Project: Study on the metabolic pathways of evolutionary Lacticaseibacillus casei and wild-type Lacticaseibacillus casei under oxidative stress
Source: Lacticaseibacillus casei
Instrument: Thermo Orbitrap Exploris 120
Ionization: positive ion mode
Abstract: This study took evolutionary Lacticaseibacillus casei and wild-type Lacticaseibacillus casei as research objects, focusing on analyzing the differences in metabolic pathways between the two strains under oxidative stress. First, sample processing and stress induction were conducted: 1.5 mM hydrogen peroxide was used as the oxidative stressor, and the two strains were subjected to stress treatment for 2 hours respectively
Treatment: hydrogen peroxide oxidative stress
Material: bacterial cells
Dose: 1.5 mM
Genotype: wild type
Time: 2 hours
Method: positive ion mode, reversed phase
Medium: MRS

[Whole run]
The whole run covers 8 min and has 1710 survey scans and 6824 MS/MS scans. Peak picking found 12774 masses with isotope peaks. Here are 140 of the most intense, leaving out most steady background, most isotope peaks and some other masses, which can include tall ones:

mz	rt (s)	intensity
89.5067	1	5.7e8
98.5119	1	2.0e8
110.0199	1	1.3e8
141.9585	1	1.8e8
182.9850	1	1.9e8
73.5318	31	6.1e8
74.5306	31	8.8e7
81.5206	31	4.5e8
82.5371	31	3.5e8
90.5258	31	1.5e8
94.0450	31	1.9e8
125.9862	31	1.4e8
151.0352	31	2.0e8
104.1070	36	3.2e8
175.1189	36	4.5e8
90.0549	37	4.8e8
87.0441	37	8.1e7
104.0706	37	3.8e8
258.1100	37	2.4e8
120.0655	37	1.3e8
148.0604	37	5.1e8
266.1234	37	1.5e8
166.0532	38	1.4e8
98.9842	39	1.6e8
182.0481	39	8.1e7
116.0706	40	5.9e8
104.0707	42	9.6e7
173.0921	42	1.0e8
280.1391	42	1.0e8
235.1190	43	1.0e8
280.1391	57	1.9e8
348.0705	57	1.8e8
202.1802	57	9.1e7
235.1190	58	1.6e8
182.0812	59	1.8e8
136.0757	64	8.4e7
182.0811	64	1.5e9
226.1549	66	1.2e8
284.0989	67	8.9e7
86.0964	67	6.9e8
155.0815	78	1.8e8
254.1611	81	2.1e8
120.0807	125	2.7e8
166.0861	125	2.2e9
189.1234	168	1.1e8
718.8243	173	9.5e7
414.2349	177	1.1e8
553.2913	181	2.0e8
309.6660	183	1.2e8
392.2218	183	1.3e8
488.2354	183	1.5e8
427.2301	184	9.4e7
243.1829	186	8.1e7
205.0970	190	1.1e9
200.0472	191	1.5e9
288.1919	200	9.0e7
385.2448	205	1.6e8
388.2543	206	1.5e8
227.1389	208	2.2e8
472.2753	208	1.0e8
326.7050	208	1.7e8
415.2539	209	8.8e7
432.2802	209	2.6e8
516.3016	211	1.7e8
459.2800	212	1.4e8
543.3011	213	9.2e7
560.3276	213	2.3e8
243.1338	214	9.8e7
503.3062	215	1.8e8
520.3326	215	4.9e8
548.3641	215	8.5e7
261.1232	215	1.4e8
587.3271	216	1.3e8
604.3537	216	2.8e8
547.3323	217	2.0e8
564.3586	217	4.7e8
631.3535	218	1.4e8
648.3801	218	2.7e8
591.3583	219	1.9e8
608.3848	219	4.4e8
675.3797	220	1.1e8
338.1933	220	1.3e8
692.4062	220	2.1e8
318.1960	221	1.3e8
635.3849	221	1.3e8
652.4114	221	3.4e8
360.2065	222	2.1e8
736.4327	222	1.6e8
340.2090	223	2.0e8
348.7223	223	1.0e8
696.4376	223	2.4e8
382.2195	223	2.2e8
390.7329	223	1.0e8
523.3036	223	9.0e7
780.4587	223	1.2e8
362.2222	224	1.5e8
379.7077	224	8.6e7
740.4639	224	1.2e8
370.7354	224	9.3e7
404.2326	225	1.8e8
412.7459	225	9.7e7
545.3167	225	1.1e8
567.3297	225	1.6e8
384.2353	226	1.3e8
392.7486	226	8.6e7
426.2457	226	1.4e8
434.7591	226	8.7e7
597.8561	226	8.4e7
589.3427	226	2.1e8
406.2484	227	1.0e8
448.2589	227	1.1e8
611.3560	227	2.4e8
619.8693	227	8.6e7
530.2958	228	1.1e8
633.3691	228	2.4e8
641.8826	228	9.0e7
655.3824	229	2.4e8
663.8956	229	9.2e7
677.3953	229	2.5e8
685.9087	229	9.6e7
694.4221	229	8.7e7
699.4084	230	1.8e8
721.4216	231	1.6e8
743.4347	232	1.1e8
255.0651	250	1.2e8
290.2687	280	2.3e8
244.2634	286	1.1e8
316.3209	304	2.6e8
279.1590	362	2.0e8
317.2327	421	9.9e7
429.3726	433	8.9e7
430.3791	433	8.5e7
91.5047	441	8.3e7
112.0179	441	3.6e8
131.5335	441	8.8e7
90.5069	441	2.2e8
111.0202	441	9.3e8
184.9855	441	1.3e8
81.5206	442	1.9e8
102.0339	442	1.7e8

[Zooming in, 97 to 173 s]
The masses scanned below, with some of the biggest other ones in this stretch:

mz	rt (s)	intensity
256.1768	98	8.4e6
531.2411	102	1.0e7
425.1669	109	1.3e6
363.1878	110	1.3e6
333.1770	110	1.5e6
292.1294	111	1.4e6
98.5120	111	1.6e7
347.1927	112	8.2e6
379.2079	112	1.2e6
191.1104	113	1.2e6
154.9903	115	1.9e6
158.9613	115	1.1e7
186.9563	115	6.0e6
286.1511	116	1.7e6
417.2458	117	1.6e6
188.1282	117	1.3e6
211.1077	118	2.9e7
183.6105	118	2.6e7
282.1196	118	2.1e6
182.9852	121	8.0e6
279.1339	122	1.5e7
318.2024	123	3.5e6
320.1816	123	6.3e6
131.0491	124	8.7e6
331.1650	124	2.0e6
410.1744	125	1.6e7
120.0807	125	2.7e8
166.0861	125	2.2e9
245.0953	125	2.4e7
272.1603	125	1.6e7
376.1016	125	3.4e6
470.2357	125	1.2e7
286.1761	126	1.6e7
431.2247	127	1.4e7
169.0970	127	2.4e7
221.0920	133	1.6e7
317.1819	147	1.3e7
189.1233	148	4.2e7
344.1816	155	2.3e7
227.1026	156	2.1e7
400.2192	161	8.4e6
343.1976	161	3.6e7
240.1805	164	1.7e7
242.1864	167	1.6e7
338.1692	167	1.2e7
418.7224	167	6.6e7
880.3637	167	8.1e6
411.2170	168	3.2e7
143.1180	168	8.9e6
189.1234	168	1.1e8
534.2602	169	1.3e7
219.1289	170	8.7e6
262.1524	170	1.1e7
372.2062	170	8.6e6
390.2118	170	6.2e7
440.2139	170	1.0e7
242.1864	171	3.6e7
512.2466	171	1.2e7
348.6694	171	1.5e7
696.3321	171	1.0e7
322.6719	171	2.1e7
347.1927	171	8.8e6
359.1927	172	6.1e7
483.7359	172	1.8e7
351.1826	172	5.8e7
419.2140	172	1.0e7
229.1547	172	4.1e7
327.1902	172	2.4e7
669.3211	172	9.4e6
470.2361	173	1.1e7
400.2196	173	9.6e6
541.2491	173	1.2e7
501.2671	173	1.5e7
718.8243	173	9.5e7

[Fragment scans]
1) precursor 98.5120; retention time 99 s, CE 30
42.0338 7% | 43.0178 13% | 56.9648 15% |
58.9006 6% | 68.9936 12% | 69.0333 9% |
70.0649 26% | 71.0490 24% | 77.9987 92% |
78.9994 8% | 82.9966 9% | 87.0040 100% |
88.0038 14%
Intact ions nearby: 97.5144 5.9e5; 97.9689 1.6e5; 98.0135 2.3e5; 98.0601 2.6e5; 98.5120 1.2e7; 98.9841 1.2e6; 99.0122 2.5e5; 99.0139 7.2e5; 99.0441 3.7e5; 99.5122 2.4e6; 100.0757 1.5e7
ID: No formula scored well. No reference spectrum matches.

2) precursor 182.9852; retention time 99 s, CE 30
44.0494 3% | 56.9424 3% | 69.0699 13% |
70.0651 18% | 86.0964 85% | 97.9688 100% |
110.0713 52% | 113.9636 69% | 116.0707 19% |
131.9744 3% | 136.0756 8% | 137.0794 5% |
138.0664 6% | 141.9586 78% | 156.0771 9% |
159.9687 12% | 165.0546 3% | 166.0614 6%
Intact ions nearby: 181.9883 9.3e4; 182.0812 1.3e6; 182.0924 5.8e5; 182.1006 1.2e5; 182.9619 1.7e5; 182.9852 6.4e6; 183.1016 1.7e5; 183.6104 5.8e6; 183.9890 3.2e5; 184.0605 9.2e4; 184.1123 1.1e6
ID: Reads as inorganic or metal-containing ion. This scan alone may not settle the call. The spectrum may be mixed.

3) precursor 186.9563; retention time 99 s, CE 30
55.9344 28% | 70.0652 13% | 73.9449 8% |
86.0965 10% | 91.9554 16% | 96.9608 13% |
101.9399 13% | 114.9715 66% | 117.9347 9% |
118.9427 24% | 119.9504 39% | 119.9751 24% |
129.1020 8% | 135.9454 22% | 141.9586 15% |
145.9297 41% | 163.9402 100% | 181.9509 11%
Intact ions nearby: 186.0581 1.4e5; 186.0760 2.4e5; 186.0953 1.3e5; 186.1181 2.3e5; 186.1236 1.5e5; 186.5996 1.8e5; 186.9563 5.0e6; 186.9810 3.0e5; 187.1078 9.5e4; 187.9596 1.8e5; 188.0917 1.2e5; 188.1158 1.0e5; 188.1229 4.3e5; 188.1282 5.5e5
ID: Reads as inorganic or metal-containing ion.

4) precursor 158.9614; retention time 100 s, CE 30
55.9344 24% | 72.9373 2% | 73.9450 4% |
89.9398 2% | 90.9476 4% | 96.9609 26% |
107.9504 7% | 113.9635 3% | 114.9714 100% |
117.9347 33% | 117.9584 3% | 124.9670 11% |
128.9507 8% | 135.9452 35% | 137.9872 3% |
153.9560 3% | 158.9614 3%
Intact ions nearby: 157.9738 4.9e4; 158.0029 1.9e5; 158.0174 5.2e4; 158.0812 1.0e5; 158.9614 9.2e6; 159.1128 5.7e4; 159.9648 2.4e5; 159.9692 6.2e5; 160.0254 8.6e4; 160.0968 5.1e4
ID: Reads as salt cluster ion.

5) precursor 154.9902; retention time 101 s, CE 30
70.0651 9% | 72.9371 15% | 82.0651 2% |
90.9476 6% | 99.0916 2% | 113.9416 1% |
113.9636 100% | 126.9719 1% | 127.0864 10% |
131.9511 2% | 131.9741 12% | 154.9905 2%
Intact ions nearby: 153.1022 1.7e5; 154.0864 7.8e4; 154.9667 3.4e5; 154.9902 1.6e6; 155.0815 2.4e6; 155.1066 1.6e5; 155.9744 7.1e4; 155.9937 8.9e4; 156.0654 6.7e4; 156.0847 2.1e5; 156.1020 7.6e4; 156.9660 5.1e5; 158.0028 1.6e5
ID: Reads as inorganic or metal-containing ion. The spectrum may be mixed.

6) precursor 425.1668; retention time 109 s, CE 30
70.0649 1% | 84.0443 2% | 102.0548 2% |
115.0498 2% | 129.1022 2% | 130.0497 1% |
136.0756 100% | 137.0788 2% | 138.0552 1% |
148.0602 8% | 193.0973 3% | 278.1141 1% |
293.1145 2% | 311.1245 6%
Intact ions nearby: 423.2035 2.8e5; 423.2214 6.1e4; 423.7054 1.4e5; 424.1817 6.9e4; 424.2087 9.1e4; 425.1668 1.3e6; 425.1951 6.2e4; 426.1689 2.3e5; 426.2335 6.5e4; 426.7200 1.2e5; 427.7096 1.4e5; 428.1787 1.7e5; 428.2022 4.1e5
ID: Ion C18H25N4O8+, likely [M+H]+ of C18H24N4O8; structure open.
Peak formulas, by exact mass:
- 136.0756 C8H10NO+
- 148.0602 C5H10NO4+
- 311.1245 C14H19N2O6+ (loss of C4H6N2O2)
Candidates for C18H24N4O8 [M+H]+, with the chance of each:
- NCC(=O)NCC(=O)NC(Cc1ccc(O)cc1)C(=O)NC(CCC(=O)O)C(=O)O (in silico): 20%
- not listed: 80%

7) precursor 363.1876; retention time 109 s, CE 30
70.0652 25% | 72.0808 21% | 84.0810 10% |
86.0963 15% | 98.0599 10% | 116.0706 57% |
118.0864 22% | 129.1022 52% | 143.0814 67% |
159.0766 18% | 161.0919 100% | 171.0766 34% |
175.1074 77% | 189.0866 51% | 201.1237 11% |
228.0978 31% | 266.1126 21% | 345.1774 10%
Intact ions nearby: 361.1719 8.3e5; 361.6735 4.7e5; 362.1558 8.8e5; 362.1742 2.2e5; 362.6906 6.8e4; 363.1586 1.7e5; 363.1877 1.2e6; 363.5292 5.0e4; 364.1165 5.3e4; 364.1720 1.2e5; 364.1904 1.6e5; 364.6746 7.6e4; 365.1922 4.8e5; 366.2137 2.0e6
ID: Ion C14H27N4O7+, likely [M+H]+ of C14H26N4O7; structure open.
Peak formulas, by exact mass:
- 70.0652 C4H8N+
- 72.0808 C4H10N+
- 84.0810 C5H10N+
- 86.0963 C5H12N+
- 98.0599 C5H8NO+
- 116.0706 C5H10NO2+
- 118.0864 C5H12NO2+
- 129.1022 C6H13N2O+
- 143.0814 C6H11N2O2+
- 159.0766 C6H11N2O3+
- 161.0919 C6H13N2O3+
- 171.0766 C7H11N2O3+ (loss of C7H16N2O4)
- 175.1074 C7H15N2O3+ (loss of C7H12N2O4)
- 189.0866 C7H13N2O4+ (loss of C7H14N2O3)
- 201.1237 C9H17N2O3+ (loss of C5H10N2O4)
- 228.0978 C9H14N3O4+ (loss of C5H13NO3)
- 266.1126 C12H16N3O4+
- 345.1774 C14H25N4O6+ (loss of H2O)
Candidates for C14H26N4O7 [M+H]+, with the chance of each:
- CC(C)C(NC(=O)CNC(=O)C(NC(=O)C(N)CO)C(C)O)C(=O)O (in silico): 12%
- not listed: 88%

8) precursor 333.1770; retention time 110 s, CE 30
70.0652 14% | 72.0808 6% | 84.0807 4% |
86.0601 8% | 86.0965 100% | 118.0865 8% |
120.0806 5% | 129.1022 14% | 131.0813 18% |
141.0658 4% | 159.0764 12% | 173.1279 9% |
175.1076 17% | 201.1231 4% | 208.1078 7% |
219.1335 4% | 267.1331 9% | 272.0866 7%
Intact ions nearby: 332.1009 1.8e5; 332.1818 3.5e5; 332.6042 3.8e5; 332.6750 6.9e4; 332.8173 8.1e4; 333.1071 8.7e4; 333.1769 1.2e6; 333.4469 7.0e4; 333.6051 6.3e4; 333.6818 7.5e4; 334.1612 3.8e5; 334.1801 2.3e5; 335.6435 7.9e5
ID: Ion C13H25N4O6+, likely [M+H]+ of C13H24N4O6; structure open.
Peak formulas, by exact mass:
- 70.0652 C4H8N+
- 72.0808 C4H10N+
- 84.0807 C5H10N+
- 86.0601 C4H8NO+
- 86.0965 C5H12N+
- 118.0865 C5H12NO2+
- 120.0806 C8H10N+
- 129.1022 C6H13N2O+
- 131.0813 C5H11N2O2+
- 141.0658 C6H9N2O2+ (loss of C7H16N2O4)
- 159.0764 C6H11N2O3+ (loss of C7H14N2O3)
- 173.1279 C8H17N2O2+ (loss of C5H8N2O4)
- 175.1076 C7H15N2O3+ (loss of C6H10N2O3)
- 201.1231 C9H17N2O3+ (loss of C4H8N2O3)
- 208.1078 C10H14N3O2+

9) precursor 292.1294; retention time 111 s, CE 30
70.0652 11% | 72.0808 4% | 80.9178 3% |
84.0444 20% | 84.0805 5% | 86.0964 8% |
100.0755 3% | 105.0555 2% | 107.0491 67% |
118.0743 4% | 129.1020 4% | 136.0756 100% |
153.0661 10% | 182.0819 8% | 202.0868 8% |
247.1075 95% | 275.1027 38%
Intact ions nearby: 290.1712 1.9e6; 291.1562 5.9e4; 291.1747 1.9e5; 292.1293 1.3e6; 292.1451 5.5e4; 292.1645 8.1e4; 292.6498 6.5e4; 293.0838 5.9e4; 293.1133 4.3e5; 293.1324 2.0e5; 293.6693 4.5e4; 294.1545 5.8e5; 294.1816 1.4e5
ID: The ion is C14H18N3O4+. Likely class: Carboxylic acids and derivatives.
Peak formulas, by exact mass:
- 70.0652 C4H8N+
- 84.0444 C4H6NO+
- 84.0805 C5H10N+
- 86.0964 C5H12N+
- 107.0491 C7H7O+ (loss of C7H11N3O3)
- 129.1020 C6H13N2O+ (loss of C8H5NO3)
- 136.0756 C8H10NO+ (loss of C6H8N2O3)
- 153.0661 C7H9N2O2+ (loss of C7H9NO2)
- 182.0819 C9H12NO3+ (loss of C5H6N2O)
- 202.0868 C12H12NO2+ (loss of C2H6N2O2)
- 247.1075 C13H15N2O3+ (loss of CH3NO)
- 275.1027 C14H15N2O4+ (loss of NH3)
Candidates for C14H17N3O4 [M+H]+, with the chance of each:
- NC(=O)CCC1NC(=O)C(Cc2ccc(O)cc2)NC1=O (in silico): 12%
- not listed: 88%

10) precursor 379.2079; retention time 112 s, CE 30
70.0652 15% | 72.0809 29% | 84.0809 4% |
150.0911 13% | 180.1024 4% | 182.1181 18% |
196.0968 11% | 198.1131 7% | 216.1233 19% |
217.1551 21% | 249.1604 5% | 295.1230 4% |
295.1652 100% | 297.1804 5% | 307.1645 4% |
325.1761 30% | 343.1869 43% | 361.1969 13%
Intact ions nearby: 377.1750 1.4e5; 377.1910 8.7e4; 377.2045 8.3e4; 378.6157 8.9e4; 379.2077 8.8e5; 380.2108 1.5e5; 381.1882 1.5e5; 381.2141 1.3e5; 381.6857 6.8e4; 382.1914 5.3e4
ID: Ion C16H31N2O8+, likely [M+H]+ of C16H30N2O8; structure open.
Peak formulas, by exact mass:
- 70.0652 C4H8N+
- 72.0809 C4H10N+
- 150.0911 C9H12NO+
- 182.1181 C10H16NO2+ (loss of C6H15NO6)
- 196.0968 C10H14NO3+
- 198.1131 C10H16NO3+ (loss of C6H15NO5)
- 216.1233 C10H18NO4+ (loss of C6H13NO4)
- 217.1551 C10H21N2O3+ (loss of C6H10O5)
- 249.1604 C14H21N2O2+
- 295.1652 C15H23N2O4+
- 297.1804 C15H25N2O4+
- 307.1645 C16H23N2O4+
- 325.1761 C16H25N2O5+ (loss of 3 H2O)
- 343.1869 C16H27N2O6+ (loss of 2 H2O)
- 361.1969 C16H29N2O7+ (loss of H2O)
Candidates for C16H30N2O8 [M+H]+, with the chance of each:
- CC(C)C(NC(=O)C(NCC(=O)C(O)C(O)C(O)CO)C(C)C)C(=O)O (in silico): 15%
- CC(C)C(NC(=O)C(NCC1(O)OCC(O)C(O)C1O)C(C)C)C(=O)O (in silico): 4%
- not listed: 81%

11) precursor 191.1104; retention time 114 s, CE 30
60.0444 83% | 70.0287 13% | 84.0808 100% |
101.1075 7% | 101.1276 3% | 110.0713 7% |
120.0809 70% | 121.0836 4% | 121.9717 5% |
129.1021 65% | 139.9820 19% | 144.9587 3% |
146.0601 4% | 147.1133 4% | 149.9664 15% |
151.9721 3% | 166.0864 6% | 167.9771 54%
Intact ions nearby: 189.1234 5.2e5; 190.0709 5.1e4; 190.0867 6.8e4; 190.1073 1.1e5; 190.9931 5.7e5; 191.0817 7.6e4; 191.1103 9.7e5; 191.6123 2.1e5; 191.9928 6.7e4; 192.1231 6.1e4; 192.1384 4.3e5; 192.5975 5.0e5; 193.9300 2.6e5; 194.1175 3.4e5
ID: Fragments with one fitting formula: 129.1021 C6H13N2O+. No formula scored well. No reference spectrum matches.

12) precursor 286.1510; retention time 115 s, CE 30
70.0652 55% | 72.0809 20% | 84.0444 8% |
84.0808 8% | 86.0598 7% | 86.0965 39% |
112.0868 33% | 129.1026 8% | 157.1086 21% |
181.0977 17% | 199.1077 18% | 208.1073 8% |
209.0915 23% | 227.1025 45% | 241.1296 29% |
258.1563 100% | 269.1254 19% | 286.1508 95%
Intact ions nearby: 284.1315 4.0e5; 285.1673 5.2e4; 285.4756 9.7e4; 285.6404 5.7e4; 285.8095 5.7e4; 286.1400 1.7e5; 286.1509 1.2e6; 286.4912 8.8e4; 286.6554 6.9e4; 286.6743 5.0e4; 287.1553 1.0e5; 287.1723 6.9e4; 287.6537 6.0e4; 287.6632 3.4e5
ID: The ion is C11H20N5O4+.
Peak formulas, by exact mass:
- 70.0652 C4H8N+
- 72.0809 C4H10N+
- 84.0444 C4H6NO+
- 84.0808 C5H10N+
- 86.0598 C4H8NO+
- 86.0965 C5H12N+
- 112.0868 C5H10N3+ (loss of C6H10N2O4)
- 129.1026 C6H13N2O+ (loss of C5H7N3O3)
- 157.1086 C6H13N4O+ (loss of C5H7NO3)
- 181.0977 C9H13N2O2+ (loss of C2H7N3O2)
- 199.1077 C9H15N2O3+ (loss of C2H5N3O)
- 208.1073 C10H14N3O2+ (loss of CH6N2O2)
- 209.0915 C10H13N2O3+ (loss of CH7N3O)
- 227.1025 C10H15N2O4+ (loss of CH5N3)
- 241.1296 C10H17N4O3+ (loss of CH3NO)
- 258.1563 C10H20N5O3+ (loss of CO)
- 269.1254 C11H17N4O4+ (loss of NH3)
- 286.1508 precursor

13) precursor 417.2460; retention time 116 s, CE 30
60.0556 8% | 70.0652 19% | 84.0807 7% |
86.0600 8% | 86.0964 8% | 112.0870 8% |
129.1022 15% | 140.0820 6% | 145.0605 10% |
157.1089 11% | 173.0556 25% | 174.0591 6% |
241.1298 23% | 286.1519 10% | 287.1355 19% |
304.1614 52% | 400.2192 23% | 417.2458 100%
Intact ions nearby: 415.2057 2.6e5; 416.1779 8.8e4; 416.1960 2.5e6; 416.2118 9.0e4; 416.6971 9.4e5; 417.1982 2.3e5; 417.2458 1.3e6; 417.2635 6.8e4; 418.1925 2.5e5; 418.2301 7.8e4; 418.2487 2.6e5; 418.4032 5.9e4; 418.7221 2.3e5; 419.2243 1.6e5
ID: Ion C17H33N6O6+, likely [M+H]+ of C17H32N6O6; structure open.
Peak formulas, by exact mass:
- 70.0652 C4H8N+
- 84.0807 C5H10N+
- 86.0600 C4H8NO+
- 86.0964 C5H12N+
- 112.0870 C5H10N3+
- 129.1022 C6H13N2O+
- 140.0820 C6H10N3O+
- 145.0605 C5H9N2O3+
- 157.1089 C6H13N4O+
- 173.0556 C6H9N2O4+
- 241.1298 C10H17N4O3+ (loss of C7H16N2O3)
- 286.1519 C13H22N2O5+•
- 287.1355 C11H19N4O5+ (loss of C6H14N2O)
- 304.1614 C11H22N5O5+ (loss of C6H11NO)
- 400.2192 C17H30N5O6+ (loss of NH3)
- 417.2458 precursor

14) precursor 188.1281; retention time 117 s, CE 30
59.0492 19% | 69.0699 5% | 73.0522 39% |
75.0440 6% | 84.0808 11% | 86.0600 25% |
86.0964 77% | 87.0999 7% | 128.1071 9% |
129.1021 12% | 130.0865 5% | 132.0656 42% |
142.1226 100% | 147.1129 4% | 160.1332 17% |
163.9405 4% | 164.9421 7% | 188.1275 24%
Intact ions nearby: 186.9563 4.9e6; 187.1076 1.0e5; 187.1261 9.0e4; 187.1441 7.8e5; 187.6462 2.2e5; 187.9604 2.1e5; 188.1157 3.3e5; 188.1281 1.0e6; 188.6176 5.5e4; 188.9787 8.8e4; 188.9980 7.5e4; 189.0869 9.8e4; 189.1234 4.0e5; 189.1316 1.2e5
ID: The ion is C9H18NO3+.
Peak formulas, by exact mass:
- 59.0492 C3H7O+ (loss of C6H11NO2)
- 69.0699 C5H9+ (loss of C4H9NO3)
- 75.0440 C3H7O2+ (loss of C6H11NO)
- 84.0808 C5H10N+ (loss of C4H8O3)
- 86.0600 C4H8NO+ (loss of C5H10O2)
- 86.0964 C5H12N+ (loss of C4H6O3)
- 128.1071 C7H14NO+ (loss of C2H4O2)
- 130.0865 C6H12NO2+ (loss of C3H6O)
- 132.0656 C5H10NO3+ (loss of C4H8)
- 142.1226 C8H16NO+ (loss of CH2O2)
- 160.1332 C8H18NO2+ (loss of CO)
- 188.1275 precursor
Candidates for C9H19NO4 [M+H-H2O]+, with the chance of each:
- CC(C)CC(NC(C)C(O)O)C(=O)O: 15%
- CCC(C)C(NC(C)C(O)O)C(=O)O: 3%
- not listed: 82%

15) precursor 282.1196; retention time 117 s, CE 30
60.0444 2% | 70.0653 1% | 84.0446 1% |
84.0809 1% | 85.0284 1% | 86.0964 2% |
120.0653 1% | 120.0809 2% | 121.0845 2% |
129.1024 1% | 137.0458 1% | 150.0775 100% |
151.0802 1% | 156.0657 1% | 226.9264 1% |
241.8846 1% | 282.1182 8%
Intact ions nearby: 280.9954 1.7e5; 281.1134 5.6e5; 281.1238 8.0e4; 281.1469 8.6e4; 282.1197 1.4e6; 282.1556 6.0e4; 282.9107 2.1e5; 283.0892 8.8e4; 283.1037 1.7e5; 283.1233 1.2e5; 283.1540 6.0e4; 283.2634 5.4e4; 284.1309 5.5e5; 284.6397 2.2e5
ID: The ion is C11H16N5O4+.
Peak formulas, by exact mass:
- 150.0775 C6H8N5+ (loss of C5H8O4)
- 282.1182 precursor

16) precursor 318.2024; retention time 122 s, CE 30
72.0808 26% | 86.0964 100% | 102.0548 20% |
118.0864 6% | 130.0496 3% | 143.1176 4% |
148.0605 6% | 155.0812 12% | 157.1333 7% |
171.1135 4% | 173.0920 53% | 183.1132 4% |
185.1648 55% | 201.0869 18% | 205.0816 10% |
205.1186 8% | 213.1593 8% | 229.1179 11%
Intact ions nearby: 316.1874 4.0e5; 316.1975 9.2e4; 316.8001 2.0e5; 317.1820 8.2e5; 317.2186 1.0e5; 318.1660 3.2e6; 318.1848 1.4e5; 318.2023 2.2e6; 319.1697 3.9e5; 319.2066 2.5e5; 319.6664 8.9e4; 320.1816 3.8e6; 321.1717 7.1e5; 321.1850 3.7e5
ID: Ion C14H28N3O5+, likely [M+H]+ of C14H27N3O5; structure open. This scan alone may not settle the call. The spectrum may be mixed.
Peak formulas, by exact mass:
- 72.0808 C4H10N+
- 86.0964 C5H12N+
- 102.0548 C4H8NO2+
- 118.0864 C5H12NO2+
- 148.0605 C5H10NO4+ (loss of C9H18N2O)
- 155.0812 C7H11N2O2+ (loss of C7H17NO3)
- 157.1333 C8H17N2O+ (loss of C6H11NO4)
- 171.1135 C8H15N2O2+ (loss of C6H13NO3)
- 173.0920 C7H13N2O3+ (loss of C7H15NO2)
- 185.1648 C10H21N2O+ (loss of C4H7NO4)
- 201.0869 C8H13N2O4+ (loss of C6H15NO)
- 205.0816 C7H13N2O5+ (loss of C7H15N)
- 205.1186 C8H17N2O4+ (loss of C6H11NO)
- 213.1593 C11H21N2O2+ (loss of C3H7NO3)
- 229.1179 C10H17N2O4+ (loss of C4H11NO)
Candidates for C14H27N3O5 [M+H]+, with the chance of each:
- Val-Ile-Ser, CCC(C)C(NC(=O)C(N)C(C)C)C(=O)NC(CO)C(=O)O: 12%
- Val-Leu-Ser, CC(C)CC(NC(=O)C(N)C(C)C)C(=O)NC(CO)C(=O)O: 6%
- Ile-Val-Ser, CCC(C)C(N)C(=O)NC(C(=O)NC(CO)C(=O)O)C(C)C: 5%
- Leu-Val-Ser, CC(C)CC(N)C(=O)NC(C(=O)NC(CO)C(=O)O)C(C)C: 3%
- not listed: 74%

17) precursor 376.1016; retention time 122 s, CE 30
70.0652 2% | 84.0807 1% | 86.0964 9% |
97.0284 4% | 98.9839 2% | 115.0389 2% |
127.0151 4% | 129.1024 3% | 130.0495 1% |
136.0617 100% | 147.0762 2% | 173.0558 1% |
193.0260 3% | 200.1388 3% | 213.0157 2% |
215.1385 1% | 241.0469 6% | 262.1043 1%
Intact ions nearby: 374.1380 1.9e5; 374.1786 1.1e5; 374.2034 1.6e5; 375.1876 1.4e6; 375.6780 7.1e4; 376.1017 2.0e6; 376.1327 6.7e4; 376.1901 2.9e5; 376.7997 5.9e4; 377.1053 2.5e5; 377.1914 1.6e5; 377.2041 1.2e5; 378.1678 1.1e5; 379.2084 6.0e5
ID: Ion C12H19N5O7P+, likely [M+H]+ of C12H18N5O7P; structure open. Likely class: Purine nucleotides.
Peak formulas, by exact mass:
- 86.0964 C5H12N+
- 97.0284 C5H5O2+
- 136.0617 C5H6N5+
- 241.0469 C7H14O7P+ (loss of C5H5N5)
Candidates for C12H18N5O7P [M+H]+, with the chance of each:
- CCOP(=O)(O)OC1C(O)C(CO)OC1n1cnc2c(N)ncnc21 (in silico): 14%
- CCOP(=O)(O)OC1C(CO)OC(n2cnc3c(N)ncnc32)C1O (in silico): 7%
- not listed: 79%

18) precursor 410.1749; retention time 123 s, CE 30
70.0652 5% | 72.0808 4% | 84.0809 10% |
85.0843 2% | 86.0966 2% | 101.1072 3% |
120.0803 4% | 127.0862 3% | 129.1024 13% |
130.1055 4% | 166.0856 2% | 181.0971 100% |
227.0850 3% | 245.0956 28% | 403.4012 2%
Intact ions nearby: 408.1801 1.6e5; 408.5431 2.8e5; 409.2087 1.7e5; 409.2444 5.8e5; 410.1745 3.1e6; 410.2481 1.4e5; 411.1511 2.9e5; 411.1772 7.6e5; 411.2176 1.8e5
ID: Ion C19H28N3O5S+, likely [M+H]+ of C19H27N3O5S; structure open. Likely class: Polypeptides.
Peak formulas, by exact mass:
- 70.0652 C4H8N+
- 84.0809 C5H10N+
- 129.1024 C6H13N2O+
- 181.0971 C9H13N2O2+
Candidates for C19H27N3O5S [M+H]+, with the chance of each:
- CS(=O)CCC(NC(=O)C1CCCN1)C(=O)NC(Cc1ccccc1)C(=O)O (in silico): 15%
- CS(=O)CCC(N)C(=O)N1CCCC1C(=O)NC(Cc1ccccc1)C(=O)O (in silico): 5%
- not listed: 80%

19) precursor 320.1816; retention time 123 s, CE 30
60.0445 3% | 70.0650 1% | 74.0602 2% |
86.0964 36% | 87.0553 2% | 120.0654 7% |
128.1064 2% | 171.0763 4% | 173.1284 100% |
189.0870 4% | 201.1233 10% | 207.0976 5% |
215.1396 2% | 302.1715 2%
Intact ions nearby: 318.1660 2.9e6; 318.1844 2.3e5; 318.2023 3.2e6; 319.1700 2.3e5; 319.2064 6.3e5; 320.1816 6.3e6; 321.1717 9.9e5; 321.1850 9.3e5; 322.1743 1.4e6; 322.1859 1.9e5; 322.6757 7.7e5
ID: Ion C13H26N3O6+, likely [M+H]+ of C13H25N3O6; structure open.
Peak formulas, by exact mass:
- 86.0964 C5H12N+
- 120.0654 C4H10NO3+
- 173.1284 C8H17N2O2+ (loss of C5H9NO4)
- 201.1233 C9H17N2O3+ (loss of C4H9NO3)
- 207.0976 C7H15N2O5+ (loss of C6H11NO)
Candidates for C13H25N3O6 [M+H]+, with the chance of each:
- Ser-Ile-Thr, CCC(C)C(NC(=O)C(N)CO)C(=O)NC(C(=O)O)C(C)O: 43%
- Ser-Leu-Thr, CC(C)CC(NC(=O)C(N)CO)C(=O)NC(C(=O)O)C(C)O: 7%
- not listed: 50%

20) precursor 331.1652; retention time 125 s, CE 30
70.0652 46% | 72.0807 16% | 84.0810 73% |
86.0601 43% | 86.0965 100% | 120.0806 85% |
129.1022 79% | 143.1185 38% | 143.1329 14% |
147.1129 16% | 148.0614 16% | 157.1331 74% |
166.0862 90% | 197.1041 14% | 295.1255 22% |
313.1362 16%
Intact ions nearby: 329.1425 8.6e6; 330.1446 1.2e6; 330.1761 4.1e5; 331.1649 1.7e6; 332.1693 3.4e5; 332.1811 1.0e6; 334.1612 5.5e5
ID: The ion is C18H23N2O4+.
Peak formulas, by exact mass:
- 70.0652 C4H8N+
- 72.0807 C4H10N+
- 84.0810 C5H10N+
- 86.0601 C4H8NO+
- 86.0965 C5H12N+
- 120.0806 C8H10N+
- 129.1022 C6H13N2O+
- 143.1185 C7H15N2O+ (loss of C11H8O3)
- 147.1129 C6H15N2O2+ (loss of C12H8O2)
- 157.1331 C8H17N2O+ (loss of C10H6O3)
- 166.0862 C9H12NO2+ (loss of C9H11NO2)
- 197.1041 C10H15NO3+•

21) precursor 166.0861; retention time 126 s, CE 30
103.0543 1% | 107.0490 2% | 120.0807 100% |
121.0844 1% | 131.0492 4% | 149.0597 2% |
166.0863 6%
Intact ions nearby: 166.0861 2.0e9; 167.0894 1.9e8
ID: C9H11NO2, seen as [M+H]+. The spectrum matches Phenylalanine, NC(Cc1ccccc1)C(=O)O (MSI level 2). A positional isomer or stereoisomer could give the same spectrum.
Peak formulas, by exact mass:
- 103.0543 C8H7+ (loss of CH5NO2)
- 107.0490 C7H7O+ (loss of C2H5NO)
- 120.0807 C8H10N+ (loss of CH2O2)
- 131.0492 C9H7O+ (loss of H2O + NH3)
- 149.0597 C9H9O2+ (loss of NH3)
- 166.0863 precursor

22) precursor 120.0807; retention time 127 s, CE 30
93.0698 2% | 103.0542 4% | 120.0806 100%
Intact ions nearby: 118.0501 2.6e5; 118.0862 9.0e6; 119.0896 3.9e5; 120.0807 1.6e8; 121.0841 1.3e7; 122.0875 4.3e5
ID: Appears at about the same time as scan 21, which has this ion among its fragments, so it may be a piece broken off in the ion source. Going by this scan only: The ion is C8H10N+. Possibly formed in the source.
Peak formulas, by exact mass:
- 93.0698 C7H9+ (loss of HCN)
- 103.0542 C8H7+ (loss of NH3)
- 120.0806 precursor

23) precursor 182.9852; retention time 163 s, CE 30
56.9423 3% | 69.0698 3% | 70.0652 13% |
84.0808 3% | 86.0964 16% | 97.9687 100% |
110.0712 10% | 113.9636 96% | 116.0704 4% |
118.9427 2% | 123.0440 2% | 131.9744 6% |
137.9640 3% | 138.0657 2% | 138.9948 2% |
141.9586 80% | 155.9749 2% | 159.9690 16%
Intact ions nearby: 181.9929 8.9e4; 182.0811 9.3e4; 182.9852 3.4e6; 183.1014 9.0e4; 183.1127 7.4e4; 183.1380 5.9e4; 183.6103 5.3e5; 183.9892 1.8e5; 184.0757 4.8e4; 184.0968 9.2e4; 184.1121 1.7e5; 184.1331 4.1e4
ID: Reads as inorganic or metal-containing ion.

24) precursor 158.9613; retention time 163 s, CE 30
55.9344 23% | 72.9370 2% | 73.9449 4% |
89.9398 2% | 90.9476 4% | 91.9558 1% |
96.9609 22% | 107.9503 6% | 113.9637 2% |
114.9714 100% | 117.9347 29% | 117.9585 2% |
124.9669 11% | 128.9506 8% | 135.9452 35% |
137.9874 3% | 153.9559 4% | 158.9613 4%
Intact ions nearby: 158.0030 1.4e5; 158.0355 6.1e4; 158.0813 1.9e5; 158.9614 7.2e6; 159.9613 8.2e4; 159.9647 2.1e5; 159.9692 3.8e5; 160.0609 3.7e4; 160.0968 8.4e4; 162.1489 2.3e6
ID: Reads as salt cluster ion.

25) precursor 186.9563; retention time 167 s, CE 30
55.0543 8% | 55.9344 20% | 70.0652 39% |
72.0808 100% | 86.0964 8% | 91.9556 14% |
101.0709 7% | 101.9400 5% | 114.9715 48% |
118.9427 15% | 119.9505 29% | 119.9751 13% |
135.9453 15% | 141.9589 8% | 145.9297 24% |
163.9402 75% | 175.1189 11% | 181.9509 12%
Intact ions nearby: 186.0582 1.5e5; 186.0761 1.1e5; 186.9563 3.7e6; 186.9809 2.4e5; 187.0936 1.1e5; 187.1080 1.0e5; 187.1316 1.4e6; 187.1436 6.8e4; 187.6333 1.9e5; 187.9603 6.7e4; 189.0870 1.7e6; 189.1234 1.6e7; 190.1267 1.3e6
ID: Reads as inorganic or metal-containing ion.

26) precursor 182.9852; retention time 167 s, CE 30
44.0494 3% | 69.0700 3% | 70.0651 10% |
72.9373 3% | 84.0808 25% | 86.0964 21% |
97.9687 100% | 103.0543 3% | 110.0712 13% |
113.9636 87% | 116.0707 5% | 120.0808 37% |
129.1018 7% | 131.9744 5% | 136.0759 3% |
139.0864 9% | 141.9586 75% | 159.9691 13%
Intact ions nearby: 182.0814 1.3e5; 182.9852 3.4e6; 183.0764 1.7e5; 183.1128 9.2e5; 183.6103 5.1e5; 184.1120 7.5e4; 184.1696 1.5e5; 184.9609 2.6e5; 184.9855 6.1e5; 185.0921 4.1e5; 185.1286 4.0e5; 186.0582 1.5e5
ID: Reads as inorganic or metal-containing ion.

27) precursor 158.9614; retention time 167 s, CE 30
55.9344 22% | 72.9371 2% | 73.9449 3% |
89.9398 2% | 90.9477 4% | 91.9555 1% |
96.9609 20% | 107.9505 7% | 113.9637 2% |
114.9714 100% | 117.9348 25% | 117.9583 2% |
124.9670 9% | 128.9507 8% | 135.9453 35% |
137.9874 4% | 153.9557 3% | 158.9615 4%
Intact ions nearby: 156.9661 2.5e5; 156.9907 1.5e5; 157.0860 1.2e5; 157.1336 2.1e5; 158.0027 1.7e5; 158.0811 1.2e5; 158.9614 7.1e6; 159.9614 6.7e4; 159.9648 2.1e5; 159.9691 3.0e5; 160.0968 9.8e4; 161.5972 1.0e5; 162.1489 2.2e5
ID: Reads as salt cluster ion.

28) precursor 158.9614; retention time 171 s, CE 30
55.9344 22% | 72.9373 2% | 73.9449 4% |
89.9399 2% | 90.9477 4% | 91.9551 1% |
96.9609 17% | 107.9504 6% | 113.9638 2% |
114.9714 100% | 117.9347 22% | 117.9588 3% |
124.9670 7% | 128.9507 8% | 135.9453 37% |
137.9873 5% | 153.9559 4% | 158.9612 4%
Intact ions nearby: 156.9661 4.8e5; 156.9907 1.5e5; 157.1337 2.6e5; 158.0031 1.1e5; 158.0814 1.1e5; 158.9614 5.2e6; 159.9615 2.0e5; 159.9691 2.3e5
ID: Reads as salt cluster ion.

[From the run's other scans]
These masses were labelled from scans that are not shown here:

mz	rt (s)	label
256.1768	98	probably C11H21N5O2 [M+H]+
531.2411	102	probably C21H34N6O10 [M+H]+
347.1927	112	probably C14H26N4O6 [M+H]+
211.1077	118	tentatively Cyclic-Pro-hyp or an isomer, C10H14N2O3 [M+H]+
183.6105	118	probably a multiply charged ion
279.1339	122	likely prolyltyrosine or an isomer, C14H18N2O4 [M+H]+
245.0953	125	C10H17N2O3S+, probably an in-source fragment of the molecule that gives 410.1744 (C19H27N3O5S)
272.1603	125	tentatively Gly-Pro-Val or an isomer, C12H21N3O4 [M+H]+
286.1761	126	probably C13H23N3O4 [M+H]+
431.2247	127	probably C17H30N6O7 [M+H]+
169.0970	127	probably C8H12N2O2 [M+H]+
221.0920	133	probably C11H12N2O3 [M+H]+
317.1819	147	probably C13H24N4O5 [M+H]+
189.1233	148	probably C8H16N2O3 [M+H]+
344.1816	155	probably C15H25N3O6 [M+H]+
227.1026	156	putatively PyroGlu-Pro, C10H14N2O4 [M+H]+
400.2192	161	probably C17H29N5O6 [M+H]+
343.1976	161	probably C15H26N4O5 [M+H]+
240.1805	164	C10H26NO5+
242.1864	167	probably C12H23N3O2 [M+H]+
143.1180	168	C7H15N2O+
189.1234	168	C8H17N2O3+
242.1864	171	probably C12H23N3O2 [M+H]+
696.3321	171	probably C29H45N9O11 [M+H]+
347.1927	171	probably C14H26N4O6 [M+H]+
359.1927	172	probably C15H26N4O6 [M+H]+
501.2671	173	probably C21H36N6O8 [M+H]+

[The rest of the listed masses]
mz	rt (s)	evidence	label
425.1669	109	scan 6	probably C18H24N4O8 [M+H]+
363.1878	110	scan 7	probably C14H26N4O7 [M+H]+
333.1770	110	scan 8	probably C13H24N4O6 [M+H]+
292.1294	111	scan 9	C14H18N3O4+
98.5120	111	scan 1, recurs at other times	unlabelled (perhaps background, or a peak's tail)
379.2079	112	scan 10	probably C16H30N2O8 [M+H]+
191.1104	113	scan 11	unlabelled
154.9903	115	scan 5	probably an inorganic or metal-containing ion
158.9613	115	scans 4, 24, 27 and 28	probably a salt cluster ion
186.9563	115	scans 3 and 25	probably an inorganic or metal-containing ion
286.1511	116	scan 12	C11H20N5O4+
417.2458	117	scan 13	probably C17H32N6O6 [M+H]+
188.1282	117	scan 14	C9H18NO3+
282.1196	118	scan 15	C11H16N5O4+
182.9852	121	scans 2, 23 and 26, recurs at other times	probably an inorganic or metal-containing ion (perhaps background, or a peak's tail)
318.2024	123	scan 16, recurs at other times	probably C14H27N3O5 [M+H]+ (the spectrum may be mixed) (perhaps background, or a peak's tail)
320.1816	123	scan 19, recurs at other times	probably C13H25N3O6 [M+H]+ (perhaps background, or a peak's tail)
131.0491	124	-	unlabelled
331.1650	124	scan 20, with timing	probably [2M+H]+ of the molecule that gives 166.0861 (putatively Phenylalanine)
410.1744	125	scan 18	probably C19H27N3O5S [M+H]+
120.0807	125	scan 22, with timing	C8H10N+, probably an in-source fragment of the molecule that gives 166.0861 (putatively Phenylalanine)
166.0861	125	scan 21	putatively Phenylalanine, C9H11NO2 [M+H]+
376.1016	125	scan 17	probably C12H18N5O7P [M+H]+
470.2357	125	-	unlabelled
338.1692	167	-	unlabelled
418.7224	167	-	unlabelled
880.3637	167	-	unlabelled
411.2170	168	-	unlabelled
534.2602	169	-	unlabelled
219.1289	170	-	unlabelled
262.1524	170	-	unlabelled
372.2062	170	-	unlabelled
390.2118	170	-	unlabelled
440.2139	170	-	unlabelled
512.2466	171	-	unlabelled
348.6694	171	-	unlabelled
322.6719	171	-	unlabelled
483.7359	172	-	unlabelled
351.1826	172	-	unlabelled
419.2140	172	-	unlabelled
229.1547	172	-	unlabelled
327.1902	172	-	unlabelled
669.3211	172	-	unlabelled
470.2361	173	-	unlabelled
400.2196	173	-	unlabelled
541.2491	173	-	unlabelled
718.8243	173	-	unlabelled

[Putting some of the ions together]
- At 125 s, 2 masses probably come from one molecule, C19H27N3O5S: 410.1744 [M+H]+ and 245.0953 fragment.
- At 125 s, 3 masses probably come from one molecule, putatively Phenylalanine (C9H11NO2): 166.0861 [M+H]+, 331.1650 [2M+H]+ and 120.0807 fragment.